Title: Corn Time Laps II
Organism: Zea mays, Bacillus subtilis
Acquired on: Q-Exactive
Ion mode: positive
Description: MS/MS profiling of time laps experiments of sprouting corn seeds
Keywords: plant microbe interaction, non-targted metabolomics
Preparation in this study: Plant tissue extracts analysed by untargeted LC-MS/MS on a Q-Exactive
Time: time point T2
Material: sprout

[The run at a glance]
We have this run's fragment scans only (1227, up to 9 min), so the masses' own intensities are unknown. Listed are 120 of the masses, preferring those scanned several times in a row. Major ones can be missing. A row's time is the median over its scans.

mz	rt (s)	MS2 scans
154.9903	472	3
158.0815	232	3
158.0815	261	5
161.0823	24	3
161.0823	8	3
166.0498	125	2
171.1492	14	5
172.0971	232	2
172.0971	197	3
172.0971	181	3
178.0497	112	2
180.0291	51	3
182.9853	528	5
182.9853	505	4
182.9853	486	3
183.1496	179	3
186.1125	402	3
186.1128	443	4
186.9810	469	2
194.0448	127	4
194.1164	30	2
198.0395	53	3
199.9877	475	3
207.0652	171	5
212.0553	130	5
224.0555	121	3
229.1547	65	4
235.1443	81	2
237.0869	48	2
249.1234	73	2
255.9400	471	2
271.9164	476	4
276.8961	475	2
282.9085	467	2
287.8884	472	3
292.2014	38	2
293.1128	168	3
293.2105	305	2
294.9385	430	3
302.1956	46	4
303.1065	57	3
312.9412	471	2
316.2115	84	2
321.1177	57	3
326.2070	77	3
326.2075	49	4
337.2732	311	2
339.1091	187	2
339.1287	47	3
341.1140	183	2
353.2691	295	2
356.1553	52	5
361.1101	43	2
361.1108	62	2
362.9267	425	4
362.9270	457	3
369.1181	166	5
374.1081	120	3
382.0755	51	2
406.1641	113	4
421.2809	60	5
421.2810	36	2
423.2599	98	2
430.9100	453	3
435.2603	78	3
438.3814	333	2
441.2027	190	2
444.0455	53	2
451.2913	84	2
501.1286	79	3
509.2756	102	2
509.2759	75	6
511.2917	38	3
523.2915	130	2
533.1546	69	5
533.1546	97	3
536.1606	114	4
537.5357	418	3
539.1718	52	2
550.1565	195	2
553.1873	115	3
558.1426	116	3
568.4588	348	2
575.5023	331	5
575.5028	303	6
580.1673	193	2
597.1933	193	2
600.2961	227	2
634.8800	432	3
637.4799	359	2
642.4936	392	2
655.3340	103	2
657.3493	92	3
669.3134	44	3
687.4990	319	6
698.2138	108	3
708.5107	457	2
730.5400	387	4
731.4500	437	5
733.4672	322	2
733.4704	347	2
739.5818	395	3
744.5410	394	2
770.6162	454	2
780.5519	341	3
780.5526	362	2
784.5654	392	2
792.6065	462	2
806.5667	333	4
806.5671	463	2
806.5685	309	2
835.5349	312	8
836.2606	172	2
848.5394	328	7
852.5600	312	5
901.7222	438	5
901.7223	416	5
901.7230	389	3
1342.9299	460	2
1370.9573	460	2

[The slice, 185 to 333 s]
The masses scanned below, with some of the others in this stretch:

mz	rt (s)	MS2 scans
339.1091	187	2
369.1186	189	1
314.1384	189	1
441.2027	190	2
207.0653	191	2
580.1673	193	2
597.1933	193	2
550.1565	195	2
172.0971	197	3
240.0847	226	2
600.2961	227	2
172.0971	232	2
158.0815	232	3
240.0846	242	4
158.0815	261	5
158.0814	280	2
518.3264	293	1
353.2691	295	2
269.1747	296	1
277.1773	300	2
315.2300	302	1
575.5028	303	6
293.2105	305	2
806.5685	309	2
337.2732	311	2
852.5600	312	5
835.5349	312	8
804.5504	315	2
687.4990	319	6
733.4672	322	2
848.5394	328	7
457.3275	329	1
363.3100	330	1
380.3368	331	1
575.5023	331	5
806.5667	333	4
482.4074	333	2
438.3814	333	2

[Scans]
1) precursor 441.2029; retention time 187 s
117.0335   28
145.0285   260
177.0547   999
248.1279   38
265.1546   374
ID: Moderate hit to Diferuloyl putrescine, COc1cc(C=CC(=O)NCCCCNC(=O)C=Cc2ccc(O)c(OC)c2)ccc1O; C24H28N2O6 as [M+H]+. The formula is firmer than the structure. (Benzenoids > Phenols).
Annotated peaks: 117.0335 = C8H5O+; 145.0285 = C9H5O2+; 177.0547 = C10H9O3+; 248.1279 = C14H18NO3+; 265.1546 = C14H21N2O3+

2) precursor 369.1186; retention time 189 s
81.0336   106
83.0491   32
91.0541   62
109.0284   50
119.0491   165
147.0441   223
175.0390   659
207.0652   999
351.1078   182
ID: Composition C17H21O9+; not identified further. Confidence 1.00. Likely class: Cinnamic acids and derivatives.
Annotated peaks: 81.0336 = C5H5O+; 91.0541 = C7H7+; 109.0284 = C6H5O2+; 119.0491 = C8H7O+; 147.0441 = C9H7O2+; 175.0390 = C10H7O3+; 207.0652 = C11H11O4+; 351.1078 = C17H19O8+ (H2O lost)

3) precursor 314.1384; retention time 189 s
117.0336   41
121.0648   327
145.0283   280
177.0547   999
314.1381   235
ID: Composition C18H20NO4+; not identified further. Confidence 1.00. Likely class: Phenols.
Annotated peaks: 117.0336 = C8H5O+; 121.0648 = C8H9O+; 145.0283 = C9H5O2+; 177.0547 = C10H9O3+; 314.1381 = C18H20NO4+ precursor

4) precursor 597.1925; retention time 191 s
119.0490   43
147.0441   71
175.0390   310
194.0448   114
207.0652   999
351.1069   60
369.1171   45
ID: C26H33N2O14+; most likely C26H29NO14 as [M+NH4]+. No structure assigned. Confidence 0.92.
Annotated peaks: 119.0490 = C8H7O+; 147.0441 = C9H7O2+; 175.0390 = C10H7O3+; 194.0448 = C9H8NO4+; 207.0652 = C11H11O4+; 351.1069 = C17H19O8+; 369.1171 = C17H21O9+

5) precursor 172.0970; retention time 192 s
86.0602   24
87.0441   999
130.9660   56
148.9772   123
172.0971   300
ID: Composition C8H14NO3+; not identified further. Possibly formed in the source. Confidence 0.96.
Annotated peaks: 87.0441 = C4H7O2+ (C4H7NO lost); 172.0971 = C8H14NO3+ precursor

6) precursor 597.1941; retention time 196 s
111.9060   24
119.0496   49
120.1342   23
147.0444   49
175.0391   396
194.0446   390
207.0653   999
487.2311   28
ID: C26H33N2O14+; most likely C26H29NO14 as [M+NH4]+. No structure assigned. Confidence 0.92.
Annotated peaks: 119.0496 = C8H7O+; 147.0444 = C9H7O2+; 175.0391 = C10H7O3+; 194.0446 = C9H8NO4+; 207.0653 = C11H11O4+

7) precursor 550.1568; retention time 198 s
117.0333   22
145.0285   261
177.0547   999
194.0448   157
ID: Composition C25H28NO13+; not identified further. Confidence 0.99. Likely class: Cinnamic acids and derivatives.
Annotated peaks: 145.0285 = C9H5O2+; 177.0547 = C10H9O3+; 194.0448 = C9H8NO4+

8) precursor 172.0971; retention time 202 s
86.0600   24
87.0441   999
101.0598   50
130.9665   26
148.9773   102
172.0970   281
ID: Composition C8H14NO3+; not identified further. Possibly formed in the source. Confidence 0.96.
Annotated peaks: 87.0441 = C4H7O2+ (C4H7NO lost); 101.0598 = C5H9O2+ (C3H5NO lost); 172.0970 = C8H14NO3+ precursor

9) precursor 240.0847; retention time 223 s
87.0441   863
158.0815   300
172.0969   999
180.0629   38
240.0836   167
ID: C9H15NNaO5+; most likely C9H15NO5 as [M+Na]+. No structure assigned. Confidence 0.92. Likely class: Carboxylic acids and derivatives. This ion alone may not settle the call.
Annotated peaks: 87.0441 = C4H7O2+; 158.0815 = C7H12NO3+ (C2H3NaO2 lost); 172.0969 = C8H14NO3+ (CHNaO2 lost); 240.0836 = C9H15NNaO5+ precursor

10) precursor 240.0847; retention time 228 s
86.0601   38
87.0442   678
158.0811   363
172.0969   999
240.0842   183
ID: C9H15NNaO5+; most likely C9H15NO5 as [M+Na]+. No structure assigned. This ion alone may not settle the call. Confidence 0.90.
Annotated peaks: 87.0442 = C4H7O2+; 158.0811 = C7H12NO3+ (C2H3NaO2 lost); 172.0969 = C8H14NO3+ (CHNaO2 lost); 240.0842 = C9H15NNaO5+ precursor

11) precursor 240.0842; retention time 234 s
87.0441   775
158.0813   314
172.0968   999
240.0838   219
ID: C9H15NNaO5+; most likely C9H15NO5 as [M+Na]+. No structure assigned. Confidence 0.92. Likely class: Carboxylic acids and derivatives. This ion alone may not settle the call.
Annotated peaks: 87.0441 = C4H7O2+; 158.0813 = C7H12NO3+ (C2H3NaO2 lost); 172.0968 = C8H14NO3+ (CHNaO2 lost); 240.0838 = C9H15NNaO5+ precursor

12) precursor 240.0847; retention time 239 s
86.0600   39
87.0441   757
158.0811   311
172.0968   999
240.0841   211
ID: C9H15NNaO5+; most likely C9H15NO5 as [M+Na]+. No structure assigned. Confidence 0.92. Likely class: Carboxylic acids and derivatives. This ion alone may not settle the call.
Annotated peaks: 87.0441 = C4H7O2+; 158.0811 = C7H12NO3+ (C2H3NaO2 lost); 172.0968 = C8H14NO3+ (CHNaO2 lost); 240.0841 = C9H15NNaO5+ precursor

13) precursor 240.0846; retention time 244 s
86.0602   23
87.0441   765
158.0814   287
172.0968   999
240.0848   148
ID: C9H15NNaO5+; most likely C9H15NO5 as [M+Na]+. No structure assigned. Confidence 0.92. Likely class: Carboxylic acids and derivatives. This ion alone may not settle the call.
Annotated peaks: 87.0441 = C4H7O2+; 158.0814 = C7H12NO3+ (C2H3NaO2 lost); 172.0968 = C8H14NO3+ (CHNaO2 lost); 240.0848 = C9H15NNaO5+ precursor

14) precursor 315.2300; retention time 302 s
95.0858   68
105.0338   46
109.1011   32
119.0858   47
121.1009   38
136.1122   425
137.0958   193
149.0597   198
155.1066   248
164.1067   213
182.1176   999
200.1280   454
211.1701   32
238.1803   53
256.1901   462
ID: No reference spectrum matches. No formula scored well. Small ions: 155.1066 C9H15O2+, 136.1122 C9H14N+, 95.0858 C7H11+.

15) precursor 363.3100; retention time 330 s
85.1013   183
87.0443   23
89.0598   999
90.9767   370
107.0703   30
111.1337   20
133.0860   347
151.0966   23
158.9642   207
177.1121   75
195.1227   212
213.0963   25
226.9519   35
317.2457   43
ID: C20H43O5+; most likely C20H42O5 as [M+H]+. No structure assigned. Confidence 0.97. Likely class: Organooxygen compounds.
Annotated peaks: 85.1013 = C6H13+; 195.1227 = C8H19O5+

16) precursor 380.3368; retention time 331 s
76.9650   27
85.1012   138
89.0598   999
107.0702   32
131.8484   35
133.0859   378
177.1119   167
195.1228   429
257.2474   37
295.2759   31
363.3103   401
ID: Appears at about the same time as scan 15, and together they fit one molecule, C20H42O5, as [M+H]+ there and [M+NH4]+ here. Likely 3,6,9,12-Tetraoxatetracosan-1-ol, CCCCCCCCCCCCOCCOCCOCCOCCO or a close isomer (C20H42O5, [M+NH4]+). Confidence 0.82. Likely class: Organooxygen compounds.
Annotated peaks: 85.1012 = C6H13+; 195.1228 = C8H19O5+; 363.3103 = C20H43O5+ (NH3 lost)

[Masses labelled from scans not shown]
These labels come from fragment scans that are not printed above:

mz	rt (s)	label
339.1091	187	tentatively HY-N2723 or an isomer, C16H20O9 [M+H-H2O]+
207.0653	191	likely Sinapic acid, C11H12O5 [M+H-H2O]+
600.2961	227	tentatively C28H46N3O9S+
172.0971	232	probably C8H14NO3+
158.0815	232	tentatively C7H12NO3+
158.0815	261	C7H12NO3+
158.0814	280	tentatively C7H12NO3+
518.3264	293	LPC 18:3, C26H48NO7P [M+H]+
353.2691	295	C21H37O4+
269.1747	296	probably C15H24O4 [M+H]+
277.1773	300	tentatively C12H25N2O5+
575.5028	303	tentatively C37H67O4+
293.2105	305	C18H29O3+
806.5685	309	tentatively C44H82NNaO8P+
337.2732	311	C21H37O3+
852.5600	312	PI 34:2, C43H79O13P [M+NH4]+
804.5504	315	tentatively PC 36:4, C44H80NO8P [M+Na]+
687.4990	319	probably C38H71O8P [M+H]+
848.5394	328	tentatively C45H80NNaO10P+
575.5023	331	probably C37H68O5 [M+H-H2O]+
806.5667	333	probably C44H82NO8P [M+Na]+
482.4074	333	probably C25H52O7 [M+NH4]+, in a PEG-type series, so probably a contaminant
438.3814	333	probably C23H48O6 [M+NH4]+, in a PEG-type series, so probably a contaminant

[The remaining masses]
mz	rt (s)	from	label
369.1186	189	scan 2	C17H21O9+
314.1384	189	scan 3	C18H20NO4+
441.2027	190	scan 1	tentatively Diferuloyl putrescine or an isomer, C24H28N2O6 [M+H]+
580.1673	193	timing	probably [M+H]+ of the molecule that gives 597.1933 (C26H29NO14)
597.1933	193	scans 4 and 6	probably C26H29NO14 [M+NH4]+
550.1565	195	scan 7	C25H28NO13+
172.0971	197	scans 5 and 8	probably C8H14NO3+
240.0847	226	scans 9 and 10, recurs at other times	probably C9H15NO5 [M+Na]+ (perhaps background, or a peak's tail)
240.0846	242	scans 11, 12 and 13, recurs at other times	probably C9H15NO5 [M+Na]+ (perhaps background, or a peak's tail)
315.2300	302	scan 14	no label
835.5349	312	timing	probably [M+H]+ of the molecule that gives 852.5600 (PI 34:2)
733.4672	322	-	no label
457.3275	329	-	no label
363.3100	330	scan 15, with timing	probably [M+H]+ of the molecule that gives 380.3368 (likely 3,6,9,12-Tetraoxatetracosan-1-ol or an isomer), usually a lab contaminant
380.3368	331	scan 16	likely 3,6,9,12-Tetraoxatetracosan-1-ol or an isomer, C20H42O5 [M+NH4]+, usually a lab contaminant

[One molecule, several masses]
- At 193 s, 2 masses probably come from one molecule, C26H29NO14: 597.1933 [M+NH4]+ and 580.1673 [M+H]+.
- At 312 s, 2 masses probably come from one molecule, PI 34:2 (C43H79O13P): 852.5600 [M+NH4]+ and 835.5349 [M+H]+.
- At 331 s, 2 masses probably come from one molecule, likely 3,6,9,12-Tetraoxatetracosan-1-ol or an isomer (C20H42O5), usually a lab contaminant: 380.3368 [M+NH4]+ and 363.3100 [M+H]+.